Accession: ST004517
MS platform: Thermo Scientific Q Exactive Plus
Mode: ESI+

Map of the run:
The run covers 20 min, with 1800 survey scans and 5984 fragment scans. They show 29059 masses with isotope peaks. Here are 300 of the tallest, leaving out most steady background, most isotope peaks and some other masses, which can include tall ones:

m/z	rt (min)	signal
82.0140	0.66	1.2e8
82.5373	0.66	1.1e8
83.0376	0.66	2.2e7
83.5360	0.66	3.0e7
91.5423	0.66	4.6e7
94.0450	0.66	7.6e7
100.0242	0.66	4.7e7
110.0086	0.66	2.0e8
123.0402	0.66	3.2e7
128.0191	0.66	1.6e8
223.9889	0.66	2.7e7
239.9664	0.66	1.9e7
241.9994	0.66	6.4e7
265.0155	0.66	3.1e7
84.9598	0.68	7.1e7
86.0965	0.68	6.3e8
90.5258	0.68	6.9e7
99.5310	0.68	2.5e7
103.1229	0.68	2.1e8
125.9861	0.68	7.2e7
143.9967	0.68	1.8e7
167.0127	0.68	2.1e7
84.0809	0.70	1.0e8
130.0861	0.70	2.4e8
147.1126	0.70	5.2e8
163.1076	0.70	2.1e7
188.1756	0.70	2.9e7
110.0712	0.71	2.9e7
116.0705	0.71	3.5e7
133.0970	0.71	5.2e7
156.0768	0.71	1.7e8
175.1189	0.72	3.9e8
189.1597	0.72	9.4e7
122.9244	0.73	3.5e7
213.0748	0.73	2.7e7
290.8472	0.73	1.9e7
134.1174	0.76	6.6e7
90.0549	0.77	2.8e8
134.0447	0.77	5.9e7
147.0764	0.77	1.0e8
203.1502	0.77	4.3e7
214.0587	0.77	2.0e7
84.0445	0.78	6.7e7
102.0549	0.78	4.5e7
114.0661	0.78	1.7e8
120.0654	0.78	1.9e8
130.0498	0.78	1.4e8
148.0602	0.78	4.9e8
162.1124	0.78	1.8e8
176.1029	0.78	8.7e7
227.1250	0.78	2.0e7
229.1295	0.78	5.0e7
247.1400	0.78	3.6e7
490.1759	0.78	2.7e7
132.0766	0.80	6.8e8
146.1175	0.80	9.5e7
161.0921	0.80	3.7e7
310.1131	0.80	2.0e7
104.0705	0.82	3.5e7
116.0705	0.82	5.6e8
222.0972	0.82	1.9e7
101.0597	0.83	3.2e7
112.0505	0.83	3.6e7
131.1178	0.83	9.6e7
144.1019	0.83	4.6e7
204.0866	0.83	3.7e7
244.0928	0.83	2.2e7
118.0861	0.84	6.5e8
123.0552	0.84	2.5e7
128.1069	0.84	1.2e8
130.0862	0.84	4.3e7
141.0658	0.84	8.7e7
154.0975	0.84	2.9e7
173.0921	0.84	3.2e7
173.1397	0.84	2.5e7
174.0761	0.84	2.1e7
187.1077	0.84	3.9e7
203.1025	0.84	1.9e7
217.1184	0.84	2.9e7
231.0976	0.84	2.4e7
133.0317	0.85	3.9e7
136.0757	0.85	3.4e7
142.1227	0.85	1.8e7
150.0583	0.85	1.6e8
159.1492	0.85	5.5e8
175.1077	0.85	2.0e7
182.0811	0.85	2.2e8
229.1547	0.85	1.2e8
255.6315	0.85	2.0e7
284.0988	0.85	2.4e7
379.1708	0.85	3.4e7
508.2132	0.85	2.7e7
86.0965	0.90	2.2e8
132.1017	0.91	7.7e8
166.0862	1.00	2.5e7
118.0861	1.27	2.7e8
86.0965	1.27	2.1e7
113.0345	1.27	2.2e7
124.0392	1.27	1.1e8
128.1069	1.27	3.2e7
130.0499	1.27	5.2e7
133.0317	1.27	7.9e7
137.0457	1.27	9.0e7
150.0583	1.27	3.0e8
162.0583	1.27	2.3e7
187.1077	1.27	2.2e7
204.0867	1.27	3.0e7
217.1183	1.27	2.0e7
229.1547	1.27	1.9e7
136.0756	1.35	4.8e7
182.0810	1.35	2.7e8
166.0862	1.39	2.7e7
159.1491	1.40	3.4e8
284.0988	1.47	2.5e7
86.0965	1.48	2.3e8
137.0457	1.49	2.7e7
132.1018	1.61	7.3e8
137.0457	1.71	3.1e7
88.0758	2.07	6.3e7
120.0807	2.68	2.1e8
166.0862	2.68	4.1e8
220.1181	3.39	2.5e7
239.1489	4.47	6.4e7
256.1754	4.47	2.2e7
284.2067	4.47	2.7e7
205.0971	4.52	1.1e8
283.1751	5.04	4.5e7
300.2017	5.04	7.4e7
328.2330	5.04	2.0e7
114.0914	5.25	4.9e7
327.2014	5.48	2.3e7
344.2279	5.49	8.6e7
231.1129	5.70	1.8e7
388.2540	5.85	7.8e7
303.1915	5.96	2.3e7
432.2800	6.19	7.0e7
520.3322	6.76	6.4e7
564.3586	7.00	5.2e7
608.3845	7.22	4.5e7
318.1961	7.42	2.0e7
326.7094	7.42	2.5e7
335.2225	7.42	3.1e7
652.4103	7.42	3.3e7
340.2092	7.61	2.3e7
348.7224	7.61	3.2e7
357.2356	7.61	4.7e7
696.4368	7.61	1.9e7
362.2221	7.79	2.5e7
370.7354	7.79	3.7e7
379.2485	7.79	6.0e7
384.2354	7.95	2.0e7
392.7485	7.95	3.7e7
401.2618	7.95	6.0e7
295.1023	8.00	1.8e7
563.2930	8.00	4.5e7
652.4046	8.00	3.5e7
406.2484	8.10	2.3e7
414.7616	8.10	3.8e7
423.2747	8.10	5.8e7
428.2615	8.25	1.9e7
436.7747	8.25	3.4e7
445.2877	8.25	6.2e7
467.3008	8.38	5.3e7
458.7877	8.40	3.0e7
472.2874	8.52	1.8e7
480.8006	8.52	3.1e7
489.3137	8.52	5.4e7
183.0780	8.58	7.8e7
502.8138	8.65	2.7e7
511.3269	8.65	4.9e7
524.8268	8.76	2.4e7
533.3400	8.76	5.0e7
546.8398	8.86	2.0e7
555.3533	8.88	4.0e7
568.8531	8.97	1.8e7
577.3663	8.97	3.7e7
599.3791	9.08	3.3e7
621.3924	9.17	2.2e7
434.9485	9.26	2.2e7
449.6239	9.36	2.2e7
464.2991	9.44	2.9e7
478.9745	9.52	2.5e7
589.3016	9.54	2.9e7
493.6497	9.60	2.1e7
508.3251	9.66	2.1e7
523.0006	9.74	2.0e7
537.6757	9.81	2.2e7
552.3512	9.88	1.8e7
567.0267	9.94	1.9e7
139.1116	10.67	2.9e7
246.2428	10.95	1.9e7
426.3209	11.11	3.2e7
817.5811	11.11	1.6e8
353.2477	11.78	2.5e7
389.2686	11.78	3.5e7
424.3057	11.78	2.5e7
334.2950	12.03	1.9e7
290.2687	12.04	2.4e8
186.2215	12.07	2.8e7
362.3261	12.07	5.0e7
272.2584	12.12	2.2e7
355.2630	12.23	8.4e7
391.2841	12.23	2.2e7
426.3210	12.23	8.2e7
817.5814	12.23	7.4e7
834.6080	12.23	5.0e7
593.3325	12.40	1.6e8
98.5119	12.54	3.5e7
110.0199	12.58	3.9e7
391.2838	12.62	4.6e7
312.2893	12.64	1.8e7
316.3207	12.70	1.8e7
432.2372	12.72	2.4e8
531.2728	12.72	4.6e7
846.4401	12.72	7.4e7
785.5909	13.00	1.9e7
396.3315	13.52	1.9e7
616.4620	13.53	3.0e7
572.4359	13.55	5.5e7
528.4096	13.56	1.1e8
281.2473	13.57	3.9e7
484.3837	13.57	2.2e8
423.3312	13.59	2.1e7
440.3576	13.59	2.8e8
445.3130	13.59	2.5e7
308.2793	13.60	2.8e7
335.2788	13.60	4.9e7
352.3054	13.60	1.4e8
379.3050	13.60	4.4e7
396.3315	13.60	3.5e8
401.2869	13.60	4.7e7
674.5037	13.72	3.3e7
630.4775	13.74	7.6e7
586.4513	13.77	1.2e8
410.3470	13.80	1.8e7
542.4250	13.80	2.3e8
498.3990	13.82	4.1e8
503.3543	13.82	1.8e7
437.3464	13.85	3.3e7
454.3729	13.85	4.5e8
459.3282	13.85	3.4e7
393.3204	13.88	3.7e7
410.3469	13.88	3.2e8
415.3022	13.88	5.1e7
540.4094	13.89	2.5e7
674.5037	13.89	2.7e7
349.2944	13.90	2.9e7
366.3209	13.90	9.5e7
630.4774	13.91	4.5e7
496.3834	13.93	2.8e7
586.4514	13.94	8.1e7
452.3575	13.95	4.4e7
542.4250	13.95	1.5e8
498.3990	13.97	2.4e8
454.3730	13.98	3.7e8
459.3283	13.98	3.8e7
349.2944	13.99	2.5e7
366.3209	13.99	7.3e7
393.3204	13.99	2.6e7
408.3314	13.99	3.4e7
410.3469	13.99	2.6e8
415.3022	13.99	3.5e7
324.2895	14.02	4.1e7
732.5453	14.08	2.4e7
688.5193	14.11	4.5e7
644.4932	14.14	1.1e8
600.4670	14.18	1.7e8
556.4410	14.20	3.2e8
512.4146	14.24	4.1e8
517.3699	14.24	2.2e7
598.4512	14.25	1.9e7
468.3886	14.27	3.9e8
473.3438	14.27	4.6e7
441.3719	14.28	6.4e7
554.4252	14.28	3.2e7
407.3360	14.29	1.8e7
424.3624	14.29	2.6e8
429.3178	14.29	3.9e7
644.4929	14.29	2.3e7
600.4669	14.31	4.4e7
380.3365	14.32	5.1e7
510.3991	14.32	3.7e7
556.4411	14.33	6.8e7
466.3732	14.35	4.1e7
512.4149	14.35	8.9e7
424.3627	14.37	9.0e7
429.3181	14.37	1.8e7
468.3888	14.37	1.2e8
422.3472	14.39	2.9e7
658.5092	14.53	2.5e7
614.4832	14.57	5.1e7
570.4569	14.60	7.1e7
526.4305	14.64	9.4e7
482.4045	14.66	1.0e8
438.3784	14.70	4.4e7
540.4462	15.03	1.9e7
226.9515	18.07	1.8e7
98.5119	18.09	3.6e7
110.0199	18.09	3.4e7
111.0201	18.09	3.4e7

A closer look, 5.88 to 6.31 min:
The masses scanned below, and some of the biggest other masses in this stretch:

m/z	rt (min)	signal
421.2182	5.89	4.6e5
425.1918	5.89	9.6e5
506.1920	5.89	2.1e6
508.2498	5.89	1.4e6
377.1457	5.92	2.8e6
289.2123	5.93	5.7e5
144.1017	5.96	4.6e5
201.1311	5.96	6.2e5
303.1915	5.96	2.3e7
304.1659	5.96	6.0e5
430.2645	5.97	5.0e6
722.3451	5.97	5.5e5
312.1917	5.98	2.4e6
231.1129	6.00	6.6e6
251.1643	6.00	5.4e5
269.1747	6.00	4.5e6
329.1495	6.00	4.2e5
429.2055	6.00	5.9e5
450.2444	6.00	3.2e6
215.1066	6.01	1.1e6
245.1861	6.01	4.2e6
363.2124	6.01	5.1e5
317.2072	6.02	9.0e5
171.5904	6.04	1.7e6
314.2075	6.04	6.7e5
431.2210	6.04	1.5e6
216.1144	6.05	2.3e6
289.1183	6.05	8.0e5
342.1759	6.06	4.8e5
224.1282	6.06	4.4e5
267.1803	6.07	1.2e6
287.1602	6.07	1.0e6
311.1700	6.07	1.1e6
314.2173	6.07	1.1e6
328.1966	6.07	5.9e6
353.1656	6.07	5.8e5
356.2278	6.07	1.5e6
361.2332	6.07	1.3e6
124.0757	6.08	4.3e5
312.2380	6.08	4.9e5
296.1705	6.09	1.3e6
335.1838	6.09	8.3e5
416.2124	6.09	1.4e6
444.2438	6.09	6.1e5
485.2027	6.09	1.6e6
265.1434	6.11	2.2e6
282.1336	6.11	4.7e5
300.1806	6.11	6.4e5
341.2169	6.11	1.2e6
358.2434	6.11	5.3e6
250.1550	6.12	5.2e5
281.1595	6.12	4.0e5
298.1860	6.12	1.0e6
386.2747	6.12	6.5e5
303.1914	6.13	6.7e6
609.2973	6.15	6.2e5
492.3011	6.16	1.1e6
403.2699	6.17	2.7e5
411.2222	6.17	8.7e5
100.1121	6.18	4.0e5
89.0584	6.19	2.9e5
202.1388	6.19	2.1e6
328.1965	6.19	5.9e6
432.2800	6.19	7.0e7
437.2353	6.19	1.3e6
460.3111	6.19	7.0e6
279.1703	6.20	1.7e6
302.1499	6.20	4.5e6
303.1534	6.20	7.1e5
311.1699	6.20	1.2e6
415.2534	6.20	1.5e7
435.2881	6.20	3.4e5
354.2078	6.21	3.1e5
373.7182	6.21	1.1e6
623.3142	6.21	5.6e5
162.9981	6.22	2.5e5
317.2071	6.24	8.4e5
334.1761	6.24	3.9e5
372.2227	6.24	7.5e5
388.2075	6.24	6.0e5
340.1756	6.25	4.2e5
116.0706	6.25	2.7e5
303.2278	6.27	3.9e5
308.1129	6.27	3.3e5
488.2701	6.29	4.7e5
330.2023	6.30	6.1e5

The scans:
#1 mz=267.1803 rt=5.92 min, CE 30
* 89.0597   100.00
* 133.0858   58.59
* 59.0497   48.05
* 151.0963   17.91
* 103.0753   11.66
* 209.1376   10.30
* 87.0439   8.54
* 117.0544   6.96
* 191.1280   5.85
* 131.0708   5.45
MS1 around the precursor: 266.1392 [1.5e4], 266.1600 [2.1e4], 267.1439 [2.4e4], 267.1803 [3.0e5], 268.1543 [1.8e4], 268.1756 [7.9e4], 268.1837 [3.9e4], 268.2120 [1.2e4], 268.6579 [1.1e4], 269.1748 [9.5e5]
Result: Ion formula C12H27O6+; adduct and structure open. Likely class: Organooxygen compounds.
Fragment ions:
  59.0497 C3H7O+
  87.0439 C4H7O2+
  89.0597 C4H9O2+
  103.0753 C5H11O2+
  117.0544 C5H9O3+
  131.0708 C6H11O3+
  151.0963 C6H15O4+
  191.1280 C9H19O4+ (loss of C3H8O2)
  209.1376 C9H21O5+ (loss of C3H6O)

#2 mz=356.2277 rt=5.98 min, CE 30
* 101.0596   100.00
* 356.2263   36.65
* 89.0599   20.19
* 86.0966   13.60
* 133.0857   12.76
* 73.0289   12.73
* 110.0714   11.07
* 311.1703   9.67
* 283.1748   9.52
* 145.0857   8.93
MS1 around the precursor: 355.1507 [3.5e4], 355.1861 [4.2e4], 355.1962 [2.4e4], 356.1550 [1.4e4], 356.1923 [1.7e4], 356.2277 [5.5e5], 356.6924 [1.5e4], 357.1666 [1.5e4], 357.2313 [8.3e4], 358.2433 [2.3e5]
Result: Ion C15H34NO8+, likely [M+NH4]+ of C15H30O8; structure open.
Chance of each structure for C15H30O8 [M+NH4]+:
  CCOC(=O)CCOCCOCCOCCOCCOCCO 9%
  CCC(=O)OCCOCCOCCOCCOCCOCCO (in silico) 9%
  O=CCCOCCOCCOCCOCCOCCOCCO (in silico) 4%
  none of these 78%
Fragment ions:
  73.0289 C3H5O2+
  89.0599 C4H9O2+
  101.0596 C5H9O2+
  145.0857 C7H13O3+
  283.1748 C12H27O7+ (loss of C3H7NO)
  311.1703 C13H27O8+ (loss of C2H7N)
  356.2263 precursor

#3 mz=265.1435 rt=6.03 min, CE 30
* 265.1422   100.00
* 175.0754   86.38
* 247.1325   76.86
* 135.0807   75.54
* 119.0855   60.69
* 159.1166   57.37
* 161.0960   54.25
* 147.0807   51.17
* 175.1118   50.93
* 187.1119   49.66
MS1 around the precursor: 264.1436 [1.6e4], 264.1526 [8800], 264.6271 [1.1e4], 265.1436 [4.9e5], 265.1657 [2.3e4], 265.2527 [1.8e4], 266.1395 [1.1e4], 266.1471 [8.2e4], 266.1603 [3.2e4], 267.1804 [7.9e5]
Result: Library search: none. Formula: undetermined. Neutral losses: H2O to 247.1325, C6H10O4 to 119.0855. Small ions: 159.1166 C12H15+, 135.0807 C9H11O+, 119.0855 C9H11+.

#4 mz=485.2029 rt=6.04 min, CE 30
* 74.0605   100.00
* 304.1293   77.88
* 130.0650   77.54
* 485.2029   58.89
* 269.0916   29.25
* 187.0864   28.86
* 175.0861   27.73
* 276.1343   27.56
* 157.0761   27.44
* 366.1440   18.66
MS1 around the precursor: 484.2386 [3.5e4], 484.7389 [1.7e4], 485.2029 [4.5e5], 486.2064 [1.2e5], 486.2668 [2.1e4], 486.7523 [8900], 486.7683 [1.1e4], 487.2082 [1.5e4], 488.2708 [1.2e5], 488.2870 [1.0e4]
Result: Ion C24H29N4O7+, likely [M+H]+ of C24H28N4O7; structure open.
Fragment ions:
  74.0605 C3H8NO+
  130.0650 C9H8N+
  157.0761 C10H9N2+
  175.0861 C10H11N2O+
  187.0864 C11H11N2O+
  269.0916 C15H13N2O3+
  276.1343 C14H18N3O3+
  304.1293 C15H18N3O4+
  366.1440 C20H20N3O4+
  485.2029 precursor

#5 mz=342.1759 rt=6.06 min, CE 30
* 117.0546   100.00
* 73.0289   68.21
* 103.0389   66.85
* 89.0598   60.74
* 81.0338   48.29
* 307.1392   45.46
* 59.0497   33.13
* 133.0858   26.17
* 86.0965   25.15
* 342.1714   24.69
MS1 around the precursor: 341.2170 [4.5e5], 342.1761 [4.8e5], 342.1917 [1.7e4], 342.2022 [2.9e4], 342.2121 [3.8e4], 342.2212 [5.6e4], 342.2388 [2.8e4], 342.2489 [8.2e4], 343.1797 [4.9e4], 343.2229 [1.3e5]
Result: Ion formula probably C13H28NO9+.
Fragment ions:
  59.0497 C3H7O+
  73.0289 C3H5O2+
  81.0338 C5H5O+
  89.0598 C4H9O2+
  103.0389 C4H7O3+
  117.0546 C5H9O3+
  307.1392 C13H23O8+ (loss of H2O + NH3)

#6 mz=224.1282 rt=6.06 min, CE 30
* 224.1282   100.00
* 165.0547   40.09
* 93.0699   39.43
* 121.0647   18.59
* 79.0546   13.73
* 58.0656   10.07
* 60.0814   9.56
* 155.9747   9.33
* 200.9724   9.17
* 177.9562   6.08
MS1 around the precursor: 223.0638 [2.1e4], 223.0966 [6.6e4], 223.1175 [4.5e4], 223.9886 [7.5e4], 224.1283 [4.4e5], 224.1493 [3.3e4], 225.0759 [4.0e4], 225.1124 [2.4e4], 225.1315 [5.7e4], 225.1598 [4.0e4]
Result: Ion formula C12H18NO3+; adduct and structure open.
Fragment ions:
  58.0656 C3H8N+
  60.0814 C3H10N+
  79.0546 C6H7+
  93.0699 C7H9+
  121.0647 C8H9O+
  165.0547 C9H9O3+ (loss of C3H9N)
  224.1282 precursor

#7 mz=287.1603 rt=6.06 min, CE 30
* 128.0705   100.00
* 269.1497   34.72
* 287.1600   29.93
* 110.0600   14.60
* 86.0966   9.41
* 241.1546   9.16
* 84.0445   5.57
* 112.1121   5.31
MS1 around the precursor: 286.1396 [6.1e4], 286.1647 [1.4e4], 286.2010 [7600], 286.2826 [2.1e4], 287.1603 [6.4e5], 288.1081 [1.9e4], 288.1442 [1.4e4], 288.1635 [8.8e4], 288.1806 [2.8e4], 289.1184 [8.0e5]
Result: Ion C13H23N2O5+, likely [M+H]+ of C13H22N2O5; structure open. Likely class: Carboxylic acids and derivatives.
Fragment ions:
  84.0445 C4H6NO+
  86.0966 C5H12N+
  110.0600 C6H8NO+
  112.1121 C7H14N+
  128.0705 C6H10NO2+
  241.1546 C12H21N2O3+ (loss of CH2O2)
  269.1497 C13H21N2O4+ (loss of H2O)
  287.1600 precursor

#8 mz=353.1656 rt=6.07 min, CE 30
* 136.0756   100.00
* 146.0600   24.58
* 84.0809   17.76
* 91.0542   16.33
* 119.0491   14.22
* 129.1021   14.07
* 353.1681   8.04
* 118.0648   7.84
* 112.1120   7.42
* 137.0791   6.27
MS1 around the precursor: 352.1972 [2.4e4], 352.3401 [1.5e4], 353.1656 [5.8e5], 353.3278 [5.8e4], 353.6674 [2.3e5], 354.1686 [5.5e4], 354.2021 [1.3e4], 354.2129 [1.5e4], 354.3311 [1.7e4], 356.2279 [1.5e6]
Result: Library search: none. Formula: undetermined. Small ions: 136.0756 C8H10NO+, 129.1021 C6H13N2O+, 118.0648 C8H8N+, 112.1120 C7H14N+, 91.0542 C7H7+, 84.0809 C5H10N+.

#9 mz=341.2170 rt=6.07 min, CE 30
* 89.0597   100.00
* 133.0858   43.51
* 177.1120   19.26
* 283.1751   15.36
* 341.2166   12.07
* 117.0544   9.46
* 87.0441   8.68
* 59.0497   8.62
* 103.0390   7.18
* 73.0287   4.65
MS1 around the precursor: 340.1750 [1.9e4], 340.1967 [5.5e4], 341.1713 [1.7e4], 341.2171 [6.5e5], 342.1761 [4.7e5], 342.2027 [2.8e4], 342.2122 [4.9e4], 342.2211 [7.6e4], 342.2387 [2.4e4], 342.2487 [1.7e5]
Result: Ion C15H33O8+, likely [M+H]+ of C15H32O8; structure open. Likely class: Organooxygen compounds.
Chance of each structure for C15H32O8 [M+H]+:
  CC(O)COCCOCCOCCOCCOCCOCCO 26%
  COCCOCCOCCOCCOCCOCCOCCO 21%
  OCCCOCCOCCOCCOCCOCCOCCO 10%
  CC(CO)OCCOCCOCCOCCOCCOCCO (in silico) 8%
  none of these 35%
Fragment ions:
  59.0497 C3H7O+
  73.0287 C3H5O2+
  87.0441 C4H7O2+
  89.0597 C4H9O2+
  103.0390 C4H7O3+
  117.0544 C5H9O3+
  177.1120 C8H17O4+
  283.1751 C12H27O7+ (loss of C3H6O)
  341.2166 precursor

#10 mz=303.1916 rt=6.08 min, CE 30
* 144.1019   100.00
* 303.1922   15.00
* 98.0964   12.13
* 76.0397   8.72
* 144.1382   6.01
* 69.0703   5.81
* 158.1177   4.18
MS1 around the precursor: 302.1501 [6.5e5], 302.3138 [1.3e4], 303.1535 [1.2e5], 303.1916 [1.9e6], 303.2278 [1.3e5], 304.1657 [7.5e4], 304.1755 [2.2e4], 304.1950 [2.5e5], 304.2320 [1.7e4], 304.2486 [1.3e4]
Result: Ion C14H27N2O5+, likely [M+H]+ of C14H26N2O5; structure open. Likely class: Carboxylic acids and derivatives.
Fragment ions:
  69.0703 C5H9+
  76.0397 C2H6NO2+
  98.0964 C6H12N+
  144.1019 C7H14NO2+
  144.1382 C8H18NO+
  158.1177 C8H16NO2+
  303.1922 precursor

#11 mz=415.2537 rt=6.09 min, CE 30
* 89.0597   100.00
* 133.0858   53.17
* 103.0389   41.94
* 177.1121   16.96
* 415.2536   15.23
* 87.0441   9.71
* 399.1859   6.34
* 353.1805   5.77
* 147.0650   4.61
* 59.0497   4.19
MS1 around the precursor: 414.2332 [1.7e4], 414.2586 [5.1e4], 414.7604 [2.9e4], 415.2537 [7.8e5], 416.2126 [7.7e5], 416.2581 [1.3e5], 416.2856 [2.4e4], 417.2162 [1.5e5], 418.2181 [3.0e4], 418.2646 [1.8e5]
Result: Formula C18H38O10, ion [M+H]+. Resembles Nonaethylene glycol (OCCOCCOCCOCCOCCOCCOCCOCCOCCO) but not peak for peak; possibly an isomer. Class: Organic oxygen compounds > Organooxygen compounds.
Fragment ions:
  87.0441 C4H7O2+
  89.0597 C4H9O2+
  177.1121 C8H17O4+
  415.2536 precursor

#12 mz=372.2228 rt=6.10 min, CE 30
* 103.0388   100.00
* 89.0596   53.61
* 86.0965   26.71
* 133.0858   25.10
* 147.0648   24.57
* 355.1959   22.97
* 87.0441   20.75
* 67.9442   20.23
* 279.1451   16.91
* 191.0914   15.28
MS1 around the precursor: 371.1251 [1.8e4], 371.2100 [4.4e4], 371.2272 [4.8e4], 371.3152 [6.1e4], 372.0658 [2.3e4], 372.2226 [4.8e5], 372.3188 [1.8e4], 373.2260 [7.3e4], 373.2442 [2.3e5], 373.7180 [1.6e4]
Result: Ion formula C15H34NO9+; adduct and structure open.
Fragment ions:
  87.0441 C4H7O2+
  89.0596 C4H9O2+
  103.0388 C4H7O3+
  147.0648 C6H11O4+
  191.0914 C8H15O5+
  279.1451 C12H23O7+
  355.1959 C15H31O9+ (loss of NH3)

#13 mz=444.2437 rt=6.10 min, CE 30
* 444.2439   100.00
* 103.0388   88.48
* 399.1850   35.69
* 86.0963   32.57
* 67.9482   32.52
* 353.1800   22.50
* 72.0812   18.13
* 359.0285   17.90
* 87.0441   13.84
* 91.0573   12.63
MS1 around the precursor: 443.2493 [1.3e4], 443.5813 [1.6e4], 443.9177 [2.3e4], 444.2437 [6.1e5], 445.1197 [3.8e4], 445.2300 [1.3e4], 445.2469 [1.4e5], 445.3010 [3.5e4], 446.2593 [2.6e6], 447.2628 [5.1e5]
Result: Ion formula probably C18H38NO11+. Likely class: Carboxylic acids and derivatives. This scan alone may not settle the call.
Fragment ions:
  87.0441 C4H7O2+
  103.0388 C4H7O3+
  353.1800 C15H29O9+ (loss of C3H9NO2)
  399.1850 C16H31O11+ (loss of C2H7N)
  444.2439 precursor

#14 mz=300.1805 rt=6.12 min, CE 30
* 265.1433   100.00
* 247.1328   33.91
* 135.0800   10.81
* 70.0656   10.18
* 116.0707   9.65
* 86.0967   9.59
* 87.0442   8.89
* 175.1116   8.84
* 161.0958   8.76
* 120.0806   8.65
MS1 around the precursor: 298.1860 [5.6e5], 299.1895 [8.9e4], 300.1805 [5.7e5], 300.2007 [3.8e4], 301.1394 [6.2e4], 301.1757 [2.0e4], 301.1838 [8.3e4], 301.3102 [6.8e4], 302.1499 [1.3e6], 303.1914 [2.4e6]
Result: Ion C15H26NO5+, likely [M+NH4]+ of C15H22O5; structure open.
Fragment ions:
  87.0442 C4H7O2+
  135.0800 C9H11O+
  161.0958 C11H13O+
  175.1116 C12H15O+
  247.1328 C15H19O3+ (loss of 2 H2O + NH3)
  265.1433 C15H21O4+ (loss of H2O + NH3)

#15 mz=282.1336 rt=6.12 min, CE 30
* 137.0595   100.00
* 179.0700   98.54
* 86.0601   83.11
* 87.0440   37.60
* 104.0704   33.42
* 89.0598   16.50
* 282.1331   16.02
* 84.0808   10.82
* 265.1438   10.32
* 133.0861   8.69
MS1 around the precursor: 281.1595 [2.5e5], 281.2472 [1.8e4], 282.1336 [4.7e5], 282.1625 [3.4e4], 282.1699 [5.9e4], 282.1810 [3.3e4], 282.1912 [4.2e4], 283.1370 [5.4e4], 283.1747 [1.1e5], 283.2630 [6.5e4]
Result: Ion C14H20NO5+, likely [M+H]+ of C14H19NO5; structure open.
Chance of each structure for C14H19NO5 [M+H]+:
  COc1cc(CCC(=O)NCCCC(=O)O)ccc1O 48%
  none of these 52%
Fragment ions:
  84.0808 C5H10N+
  86.0601 C4H8NO+
  87.0440 C4H7O2+
  89.0598 C4H9O2+
  104.0704 C4H10NO2+
  137.0595 C8H9O2+
  179.0700 C10H11O3+
  282.1331 precursor

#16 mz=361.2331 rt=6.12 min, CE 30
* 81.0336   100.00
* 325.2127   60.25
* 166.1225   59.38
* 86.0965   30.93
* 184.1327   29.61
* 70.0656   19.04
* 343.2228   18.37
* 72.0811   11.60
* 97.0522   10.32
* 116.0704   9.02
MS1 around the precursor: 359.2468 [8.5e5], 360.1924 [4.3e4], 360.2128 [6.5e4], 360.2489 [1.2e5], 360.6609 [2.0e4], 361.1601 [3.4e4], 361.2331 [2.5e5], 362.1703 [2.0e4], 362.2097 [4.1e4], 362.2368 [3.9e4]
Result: Level 4: C17H32N2O6 | [M+H]+.
Fragment ions:
  70.0656 C4H8N+
  72.0811 C4H10N+
  81.0336 C5H5O+
  86.0965 C5H12N+
  116.0704 C5H10NO2+
  166.1225 C10H16NO+
  184.1327 C10H18NO2+
  325.2127 C17H29N2O4+ (loss of 2 H2O)
  343.2228 C17H31N2O5+ (loss of H2O)

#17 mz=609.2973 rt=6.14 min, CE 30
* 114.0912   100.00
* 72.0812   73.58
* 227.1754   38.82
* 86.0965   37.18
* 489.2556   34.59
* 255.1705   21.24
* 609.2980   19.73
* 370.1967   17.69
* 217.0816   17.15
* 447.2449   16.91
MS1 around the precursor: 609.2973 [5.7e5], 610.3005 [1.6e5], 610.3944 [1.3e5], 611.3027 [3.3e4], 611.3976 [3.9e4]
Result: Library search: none. Ranked ion formulas (unconfirmed): C25H45N4O13+, score 0.13. Neutral losses: C6H10O5 to 447.2449. Small ions: 114.0912 C6H12NO+, 86.0965 C5H12N+, 72.0812 C4H10N+.

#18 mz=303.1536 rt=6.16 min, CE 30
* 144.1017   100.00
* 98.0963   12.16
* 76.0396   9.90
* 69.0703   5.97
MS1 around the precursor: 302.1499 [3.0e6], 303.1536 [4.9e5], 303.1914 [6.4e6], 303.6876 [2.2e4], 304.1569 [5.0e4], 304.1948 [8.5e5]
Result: Likely trp-pro, NC(Cc1c[nH]c2ccccc12)C(=O)N1CCCC1C(=O)O or a close isomer (C16H19N3O3, [M+H]+). The selected precursor is its M+1 isotope peak. The spectrum may be mixed.

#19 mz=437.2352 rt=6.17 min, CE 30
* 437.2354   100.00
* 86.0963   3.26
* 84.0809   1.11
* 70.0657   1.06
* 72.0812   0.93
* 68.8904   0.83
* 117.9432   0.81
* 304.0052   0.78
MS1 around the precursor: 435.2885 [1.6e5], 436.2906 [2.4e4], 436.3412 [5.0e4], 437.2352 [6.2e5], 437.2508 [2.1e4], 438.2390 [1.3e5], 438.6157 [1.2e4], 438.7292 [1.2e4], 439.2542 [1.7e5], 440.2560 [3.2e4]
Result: Elutes with scan 11, and the two masses fit one molecule, C18H38O10, as [M+H]+ there and [M+Na]+ here. From this scan alone: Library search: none. Formula: undetermined. Small ions: 86.0963 C5H12N+, 84.0809 C5H10N+, 72.0812 C4H10N+, 70.0657 C4H8N+.

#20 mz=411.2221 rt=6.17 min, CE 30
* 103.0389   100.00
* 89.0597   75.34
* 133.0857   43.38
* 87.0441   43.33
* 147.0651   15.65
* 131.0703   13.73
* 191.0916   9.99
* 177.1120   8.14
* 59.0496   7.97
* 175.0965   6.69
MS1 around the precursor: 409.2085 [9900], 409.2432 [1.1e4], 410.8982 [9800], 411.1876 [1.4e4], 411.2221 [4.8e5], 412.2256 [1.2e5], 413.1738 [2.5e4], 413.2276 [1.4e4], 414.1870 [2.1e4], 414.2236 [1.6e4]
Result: Ion C18H35O10+, likely [M+H]+ of C18H34O10; structure open.
Chance of each structure for C18H34O10 [M+H]+:
  O=C1COCCOCCOCCOCCOCCOCCOCCOCCO1 (in silico) 15%
  none of these 85%
Fragment ions:
  59.0496 C3H7O+
  87.0441 C4H7O2+
  89.0597 C4H9O2+
  103.0389 C4H7O3+
  131.0703 C6H11O3+
  147.0651 C6H11O4+
  175.0965 C8H15O4+
  177.1120 C8H17O4+
  191.0916 C8H15O5+

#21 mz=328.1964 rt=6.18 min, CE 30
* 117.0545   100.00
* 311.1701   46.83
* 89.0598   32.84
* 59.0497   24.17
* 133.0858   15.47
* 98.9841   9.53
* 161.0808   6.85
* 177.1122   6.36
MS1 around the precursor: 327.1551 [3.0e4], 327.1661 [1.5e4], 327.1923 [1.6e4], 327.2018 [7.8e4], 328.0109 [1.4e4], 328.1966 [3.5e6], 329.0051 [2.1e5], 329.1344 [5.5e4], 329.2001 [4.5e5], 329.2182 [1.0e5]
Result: Ion C13H30NO8+, likely [M+NH4]+ of C13H26O8; structure open.
Chance of each structure for C13H26O8 [M+NH4]+:
  O=COCCOCCOCCOCCOCCOCCO 45%
  COC(=O)COCCOCCOCCOCCOCCO 11%
  none of these 44%
Fragment ions:
  59.0497 C3H7O+
  89.0598 C4H9O2+
  117.0545 C5H9O3+
  161.0808 C7H13O4+
  177.1122 C8H17O4+
  311.1701 C13H27O8+ (loss of NH3)

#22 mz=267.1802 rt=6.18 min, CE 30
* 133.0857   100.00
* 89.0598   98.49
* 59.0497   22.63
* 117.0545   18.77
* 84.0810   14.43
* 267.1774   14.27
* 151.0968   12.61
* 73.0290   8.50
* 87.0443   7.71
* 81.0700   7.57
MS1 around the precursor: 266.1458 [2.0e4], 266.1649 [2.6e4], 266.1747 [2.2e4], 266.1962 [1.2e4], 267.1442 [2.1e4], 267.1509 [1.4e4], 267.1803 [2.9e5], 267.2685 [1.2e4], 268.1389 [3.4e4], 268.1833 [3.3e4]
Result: Formula only (level 4): C12H26O6, [M+H]+.
Fragment ions:
  59.0497 C3H7O+
  73.0290 C3H5O2+
  81.0700 C6H9+
  87.0443 C4H7O2+
  89.0598 C4H9O2+
  117.0545 C5H9O3+
  151.0968 C6H15O4+
  267.1774 precursor

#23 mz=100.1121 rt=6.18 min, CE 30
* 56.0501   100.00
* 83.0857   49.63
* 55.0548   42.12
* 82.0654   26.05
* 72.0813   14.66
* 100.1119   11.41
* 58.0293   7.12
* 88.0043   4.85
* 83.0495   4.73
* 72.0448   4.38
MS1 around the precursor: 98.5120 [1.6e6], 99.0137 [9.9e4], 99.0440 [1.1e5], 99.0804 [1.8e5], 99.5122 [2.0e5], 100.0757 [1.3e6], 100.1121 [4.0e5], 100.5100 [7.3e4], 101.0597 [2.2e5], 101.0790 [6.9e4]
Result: Ion C6H14N+, likely [M+H]+ of C6H13N; structure open.
Chance of each structure for C6H13N [M+H]+:
  Cyclohexylamine, NC1CCCCC1 44%
  none of these 56%
Fragment ions:
  55.0548 C4H7+ (loss of C2H7N)
  56.0501 C3H6N+ (loss of C3H8)
  72.0813 C4H10N+ (loss of C2H4)
  83.0857 C6H11+ (loss of NH3)
  100.1119 precursor

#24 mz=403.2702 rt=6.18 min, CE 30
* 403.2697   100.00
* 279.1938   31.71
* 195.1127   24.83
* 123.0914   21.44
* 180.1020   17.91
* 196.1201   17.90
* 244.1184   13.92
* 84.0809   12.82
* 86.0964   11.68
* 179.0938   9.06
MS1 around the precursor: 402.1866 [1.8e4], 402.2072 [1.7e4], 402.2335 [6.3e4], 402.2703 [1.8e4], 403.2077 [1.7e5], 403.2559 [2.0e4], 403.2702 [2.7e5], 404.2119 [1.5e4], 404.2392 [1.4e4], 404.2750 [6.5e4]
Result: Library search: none. Ranked ion formulas (unconfirmed): C22H35N4O3+, score 0.41. Small ions: 123.0914 C7H11N2+, 86.0964 C5H12N+, 84.0809 C5H10N+.

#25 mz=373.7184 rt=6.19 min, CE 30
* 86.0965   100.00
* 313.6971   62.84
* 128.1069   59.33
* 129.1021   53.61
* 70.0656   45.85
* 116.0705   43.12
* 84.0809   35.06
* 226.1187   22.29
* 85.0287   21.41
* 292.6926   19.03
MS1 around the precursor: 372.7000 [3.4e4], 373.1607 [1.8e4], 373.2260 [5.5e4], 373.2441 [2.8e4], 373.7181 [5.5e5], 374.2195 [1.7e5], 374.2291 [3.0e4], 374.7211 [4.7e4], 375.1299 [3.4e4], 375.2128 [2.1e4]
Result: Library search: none. Formula: undetermined. Neutral losses: C2H4O2 to 313.6971. Small ions: 129.1021 C6H13N2O+, 128.1069 C7H14NO+, 116.0705 C5H10NO2+, 86.0965 C5H12N+, 85.0287 C4H5O2+, 84.0809 C5H10N+, 70.0656 C4H8N+.

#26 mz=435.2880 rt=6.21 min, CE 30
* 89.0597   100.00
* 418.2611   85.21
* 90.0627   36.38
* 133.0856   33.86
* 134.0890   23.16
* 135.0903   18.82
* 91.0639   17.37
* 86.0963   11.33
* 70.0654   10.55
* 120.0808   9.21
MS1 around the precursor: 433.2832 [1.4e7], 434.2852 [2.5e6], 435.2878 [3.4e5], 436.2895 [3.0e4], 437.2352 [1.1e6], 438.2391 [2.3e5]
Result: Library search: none. Formula: undetermined. Neutral losses: NH3 to 418.2611. Small ions: 120.0808 C8H10N+, 89.0597 C4H9O2+, 86.0963 C5H12N+, 70.0654 C4H8N+.

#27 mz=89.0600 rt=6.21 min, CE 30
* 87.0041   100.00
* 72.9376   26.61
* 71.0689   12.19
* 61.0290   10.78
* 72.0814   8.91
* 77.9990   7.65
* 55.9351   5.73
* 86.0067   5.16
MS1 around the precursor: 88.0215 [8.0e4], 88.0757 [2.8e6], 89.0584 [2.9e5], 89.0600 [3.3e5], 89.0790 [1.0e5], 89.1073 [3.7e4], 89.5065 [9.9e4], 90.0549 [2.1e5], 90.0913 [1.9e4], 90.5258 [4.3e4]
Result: Ion formula C4H9O2+; adduct and structure open. This scan alone may not settle the call. Some main peaks are unassigned, so the spectrum may be mixed. The spectrum may be mixed.

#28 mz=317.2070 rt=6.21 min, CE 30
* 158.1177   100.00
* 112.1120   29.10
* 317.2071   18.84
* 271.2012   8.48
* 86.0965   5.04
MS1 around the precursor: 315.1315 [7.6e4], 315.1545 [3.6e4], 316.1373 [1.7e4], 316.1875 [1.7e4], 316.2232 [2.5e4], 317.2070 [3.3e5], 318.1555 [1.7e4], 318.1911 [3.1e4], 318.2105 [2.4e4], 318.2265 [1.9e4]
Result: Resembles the [M+H]+ spectrum of Pro-ile (CCC(C)C(NC(=O)C1CCCN1)C(=O)O, m/z 229.1547); the precursor differs by +C4H8O2. Ion C15H29N2O5+, neutral C15H28N2O5. The formula is firmer than the structure.
Fragment ions:
  86.0965 C5H12N+
  158.1177 C8H16NO2+
  271.2012 C14H27N2O3+ (loss of CH2O2)
  317.2071 precursor

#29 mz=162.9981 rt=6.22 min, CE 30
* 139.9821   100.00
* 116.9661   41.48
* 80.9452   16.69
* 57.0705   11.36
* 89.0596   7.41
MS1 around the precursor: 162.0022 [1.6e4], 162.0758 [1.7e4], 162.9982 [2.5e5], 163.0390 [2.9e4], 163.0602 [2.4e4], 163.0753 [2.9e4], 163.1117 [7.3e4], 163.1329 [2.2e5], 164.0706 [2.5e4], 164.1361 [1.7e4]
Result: Reads as inorganic or metal-containing ion. The spectrum may be mixed.

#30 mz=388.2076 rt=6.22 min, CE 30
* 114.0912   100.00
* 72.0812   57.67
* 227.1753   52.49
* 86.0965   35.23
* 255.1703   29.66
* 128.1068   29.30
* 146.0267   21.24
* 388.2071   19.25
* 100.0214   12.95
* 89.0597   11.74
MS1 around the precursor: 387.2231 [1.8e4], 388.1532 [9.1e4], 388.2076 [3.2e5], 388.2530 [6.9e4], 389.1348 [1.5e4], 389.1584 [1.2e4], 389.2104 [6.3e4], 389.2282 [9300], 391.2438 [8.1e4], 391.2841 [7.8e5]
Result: Ion formula probably C17H30N3O7+.
Fragment ions:
  72.0812 C4H10N+
  86.0965 C5H12N+
  89.0597 C4H9O2+
  114.0912 C6H12NO+
  128.1068 C7H14NO+
  227.1753 C12H23N2O2+
  255.1703 C13H23N2O3+
  388.2071 precursor

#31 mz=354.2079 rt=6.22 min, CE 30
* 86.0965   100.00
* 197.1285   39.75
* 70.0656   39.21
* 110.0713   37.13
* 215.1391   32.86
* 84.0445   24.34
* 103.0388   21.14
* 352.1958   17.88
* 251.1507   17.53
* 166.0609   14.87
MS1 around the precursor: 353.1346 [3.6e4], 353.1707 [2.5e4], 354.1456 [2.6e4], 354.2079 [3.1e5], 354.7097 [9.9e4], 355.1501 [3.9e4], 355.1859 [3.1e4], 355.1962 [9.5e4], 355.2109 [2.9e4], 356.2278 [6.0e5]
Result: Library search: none. Formula: undetermined. Small ions: 110.0713 C5H8N3+, 103.0388 C4H7O3+, 86.0965 C5H12N+, 84.0445 C4H6NO+, 70.0656 C4H8N+.

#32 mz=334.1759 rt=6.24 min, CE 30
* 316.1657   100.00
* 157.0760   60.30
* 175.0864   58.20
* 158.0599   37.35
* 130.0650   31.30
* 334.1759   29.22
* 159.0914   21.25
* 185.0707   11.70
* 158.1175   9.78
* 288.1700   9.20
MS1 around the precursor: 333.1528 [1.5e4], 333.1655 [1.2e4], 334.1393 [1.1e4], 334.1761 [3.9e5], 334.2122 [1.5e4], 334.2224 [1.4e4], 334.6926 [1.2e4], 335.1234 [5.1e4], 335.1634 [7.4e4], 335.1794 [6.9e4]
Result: Ion formula C17H24N3O4+; adduct and structure open. Likely class: Carboxylic acids and derivatives.
Fragment ions:
  130.0650 C9H8N+
  157.0760 C10H9N2+
  158.0599 C10H8NO+
  158.1175 C8H16NO2+
  159.0914 C10H11N2+
  175.0864 C10H11N2O+
  185.0707 C11H9N2O+
  288.1700 C16H22N3O2+ (loss of CH2O2)
  316.1657 C17H22N3O3+ (loss of H2O)
  334.1759 precursor

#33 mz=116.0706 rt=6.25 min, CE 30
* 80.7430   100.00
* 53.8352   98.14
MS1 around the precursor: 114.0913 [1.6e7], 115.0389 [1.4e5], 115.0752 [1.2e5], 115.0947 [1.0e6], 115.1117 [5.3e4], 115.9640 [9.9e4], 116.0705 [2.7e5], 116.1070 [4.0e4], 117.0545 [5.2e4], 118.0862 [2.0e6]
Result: Ion formula probably C5H10NO2+. This scan alone may not settle the call. Some main peaks are unassigned, so the spectrum may be mixed.

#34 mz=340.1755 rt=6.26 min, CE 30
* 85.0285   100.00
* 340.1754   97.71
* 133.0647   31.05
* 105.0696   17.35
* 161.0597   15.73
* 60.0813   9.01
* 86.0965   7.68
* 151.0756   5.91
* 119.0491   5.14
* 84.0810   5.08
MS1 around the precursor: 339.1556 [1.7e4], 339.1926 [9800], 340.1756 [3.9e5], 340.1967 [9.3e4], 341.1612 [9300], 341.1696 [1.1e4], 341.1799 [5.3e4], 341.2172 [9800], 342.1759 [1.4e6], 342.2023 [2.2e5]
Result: Ion formula C17H26NO6+; adduct and structure open. Likely class: Fatty Acyls.
Fragment ions:
  60.0813 C3H10N+
  84.0810 C5H10N+
  85.0285 C4H5O2+
  86.0965 C5H12N+
  105.0696 C8H9+
  119.0491 C8H7O+
  133.0647 C9H9O+
  151.0756 C9H11O2+
  161.0597 C10H9O2+
  340.1754 precursor

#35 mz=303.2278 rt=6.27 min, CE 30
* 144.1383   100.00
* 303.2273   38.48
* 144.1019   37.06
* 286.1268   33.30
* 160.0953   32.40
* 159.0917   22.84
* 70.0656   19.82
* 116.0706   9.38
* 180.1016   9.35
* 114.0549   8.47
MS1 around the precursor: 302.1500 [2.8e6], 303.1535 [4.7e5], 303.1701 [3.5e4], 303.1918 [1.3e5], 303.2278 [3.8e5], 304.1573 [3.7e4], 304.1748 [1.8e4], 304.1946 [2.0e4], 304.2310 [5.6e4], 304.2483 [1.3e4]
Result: Ion C15H31N2O4+, likely [M+H]+ of C15H30N2O4; structure open. Likely class: Carboxylic acids and derivatives.
Fragment ions:
  70.0656 C4H8N+
  114.0549 C5H8NO2+
  116.0706 C5H10NO2+
  144.1019 C7H14NO2+
  144.1383 C8H18NO+
  159.0917 C10H11N2+
  303.2273 precursor

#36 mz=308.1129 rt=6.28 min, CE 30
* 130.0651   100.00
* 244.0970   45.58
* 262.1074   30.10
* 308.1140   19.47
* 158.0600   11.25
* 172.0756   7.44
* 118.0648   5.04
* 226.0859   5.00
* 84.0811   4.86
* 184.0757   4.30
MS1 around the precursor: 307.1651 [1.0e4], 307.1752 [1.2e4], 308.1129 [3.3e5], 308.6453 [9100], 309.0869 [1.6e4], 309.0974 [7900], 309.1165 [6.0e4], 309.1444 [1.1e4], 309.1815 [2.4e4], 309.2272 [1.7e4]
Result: Ion C15H18NO6+, likely [M+H]+ of C15H17NO6; structure open.
Fragment ions:
  84.0811 C5H10N+
  118.0648 C8H8N+
  130.0651 C9H8N+
  158.0600 C10H8NO+
  172.0756 C11H10NO+
  184.0757 C12H10NO+
  226.0859 C14H12NO2+
  244.0970 C14H14NO3+ (loss of CH2O2 + H2O)
  262.1074 C14H16NO4+ (loss of CH2O2)
  308.1140 precursor

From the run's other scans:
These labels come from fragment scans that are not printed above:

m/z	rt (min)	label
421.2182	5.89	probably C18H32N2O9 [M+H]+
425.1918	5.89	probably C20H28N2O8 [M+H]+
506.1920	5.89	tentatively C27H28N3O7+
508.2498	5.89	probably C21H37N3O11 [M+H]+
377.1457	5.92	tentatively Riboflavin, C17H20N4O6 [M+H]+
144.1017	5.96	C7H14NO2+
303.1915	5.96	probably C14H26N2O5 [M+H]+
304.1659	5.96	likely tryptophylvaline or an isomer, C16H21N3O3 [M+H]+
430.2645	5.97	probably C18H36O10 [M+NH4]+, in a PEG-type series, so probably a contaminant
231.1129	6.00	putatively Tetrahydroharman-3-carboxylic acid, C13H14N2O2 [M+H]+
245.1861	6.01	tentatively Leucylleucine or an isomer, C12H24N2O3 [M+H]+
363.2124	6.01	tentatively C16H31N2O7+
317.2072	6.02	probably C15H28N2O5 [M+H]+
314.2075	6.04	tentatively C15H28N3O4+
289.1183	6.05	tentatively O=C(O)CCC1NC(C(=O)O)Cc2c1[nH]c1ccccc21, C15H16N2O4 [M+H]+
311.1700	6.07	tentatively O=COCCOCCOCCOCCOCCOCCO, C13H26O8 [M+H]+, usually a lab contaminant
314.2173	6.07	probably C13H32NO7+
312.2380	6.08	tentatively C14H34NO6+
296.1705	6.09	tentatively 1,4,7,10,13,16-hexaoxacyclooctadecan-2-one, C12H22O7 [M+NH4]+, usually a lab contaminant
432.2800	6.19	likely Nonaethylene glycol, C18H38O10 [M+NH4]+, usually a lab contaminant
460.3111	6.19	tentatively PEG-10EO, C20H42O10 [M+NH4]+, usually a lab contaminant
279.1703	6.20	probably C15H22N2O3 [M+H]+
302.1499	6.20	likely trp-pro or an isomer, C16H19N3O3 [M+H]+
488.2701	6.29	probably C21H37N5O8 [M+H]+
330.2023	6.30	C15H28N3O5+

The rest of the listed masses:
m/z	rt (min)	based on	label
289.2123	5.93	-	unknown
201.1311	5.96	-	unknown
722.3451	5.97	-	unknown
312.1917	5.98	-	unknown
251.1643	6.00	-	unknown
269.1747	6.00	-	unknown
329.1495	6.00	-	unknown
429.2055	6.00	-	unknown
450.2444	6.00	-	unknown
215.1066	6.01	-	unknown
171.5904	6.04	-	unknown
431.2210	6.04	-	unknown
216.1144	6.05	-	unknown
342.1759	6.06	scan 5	tentatively C13H28NO9+
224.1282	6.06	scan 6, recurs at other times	C12H18NO3+ (perhaps background, or a peak's tail)
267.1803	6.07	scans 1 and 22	probably C12H26O6 [M+H]+
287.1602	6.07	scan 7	probably C13H22N2O5 [M+H]+
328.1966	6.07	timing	probably [M+NH4]+ of the molecule that gives 311.1700 (tentatively O=COCCOCCOCCOCCOCCOCCO), usually a lab contaminant
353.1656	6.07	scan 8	unknown
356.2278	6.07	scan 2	probably C15H30O8 [M+NH4]+
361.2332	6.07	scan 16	probably C17H32N2O6 [M+H]+
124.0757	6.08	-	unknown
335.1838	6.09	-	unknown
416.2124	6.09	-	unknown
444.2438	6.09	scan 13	tentatively C18H38NO11+
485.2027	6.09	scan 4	probably C24H28N4O7 [M+H]+
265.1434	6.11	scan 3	unknown
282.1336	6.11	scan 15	probably C14H19NO5 [M+H]+
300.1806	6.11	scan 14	probably C15H22O5 [M+NH4]+
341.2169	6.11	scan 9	probably C15H32O8 [M+H]+
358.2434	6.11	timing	probably [M+NH4]+ of the molecule that gives 341.2169 (C15H32O8)
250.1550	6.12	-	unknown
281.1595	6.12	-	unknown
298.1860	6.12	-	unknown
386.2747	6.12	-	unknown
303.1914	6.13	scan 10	probably C14H26N2O5 [M+H]+
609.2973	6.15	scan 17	unknown
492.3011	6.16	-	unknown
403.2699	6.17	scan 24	unknown
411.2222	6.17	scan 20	probably C18H34O10 [M+H]+
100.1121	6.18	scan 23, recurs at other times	probably C6H13N [M+H]+ (perhaps background, or a peak's tail)
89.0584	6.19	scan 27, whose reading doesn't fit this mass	unknown
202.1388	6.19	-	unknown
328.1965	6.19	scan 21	probably C13H26O8 [M+NH4]+, in a PEG-type series, so probably a contaminant
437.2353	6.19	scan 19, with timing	probably [M+Na]+ of the molecule that gives 432.2800 (likely Nonaethylene glycol), usually a lab contaminant
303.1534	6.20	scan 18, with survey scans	probably an isotope peak of 302.1499
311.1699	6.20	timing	probably [M+H]+ of the molecule that gives 328.1965 (C13H26O8), in a PEG-type series, so probably a contaminant
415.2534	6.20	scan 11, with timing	probably [M+H]+ of the molecule that gives 432.2800 (likely Nonaethylene glycol), usually a lab contaminant
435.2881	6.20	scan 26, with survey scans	probably an isotope peak of 432.2800
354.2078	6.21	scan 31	unknown
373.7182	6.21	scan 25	unknown
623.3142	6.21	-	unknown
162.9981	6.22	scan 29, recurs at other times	probably an inorganic or metal-containing ion (perhaps background, or a peak's tail)
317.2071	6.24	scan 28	probably C15H28N2O5 [M+H]+
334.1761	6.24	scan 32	C17H24N3O4+
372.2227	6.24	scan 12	C15H34NO9+
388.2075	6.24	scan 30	tentatively C17H30N3O7+
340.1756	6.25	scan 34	C17H26NO6+
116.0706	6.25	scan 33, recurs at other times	tentatively C5H10NO2+ (the spectrum may be mixed) (perhaps background, or a peak's tail)
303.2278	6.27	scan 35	probably C15H30N2O4 [M+H]+
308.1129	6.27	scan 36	probably C15H17NO6 [M+H]+

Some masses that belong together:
- At 6.07 min, 2 masses probably come from one molecule, tentatively O=COCCOCCOCCOCCOCCOCCO (C13H26O8), usually a lab contaminant: 311.1700 [M+H]+ and 328.1966 [M+NH4]+.
- At 6.11 min, 2 masses probably come from one molecule, C15H32O8: 341.2169 [M+H]+ and 358.2434 [M+NH4]+.
- At 6.19 min, 3 masses probably come from one molecule, likely Nonaethylene glycol (C18H38O10), usually a lab contaminant: 432.2800 [M+NH4]+, 415.2534 [M+H]+ and 437.2353 [M+Na]+.
- At 6.19 min, 2 masses probably come from one molecule, C13H26O8, in a PEG-type series, so probably a contaminant: 328.1965 [M+NH4]+ and 311.1699 [M+H]+.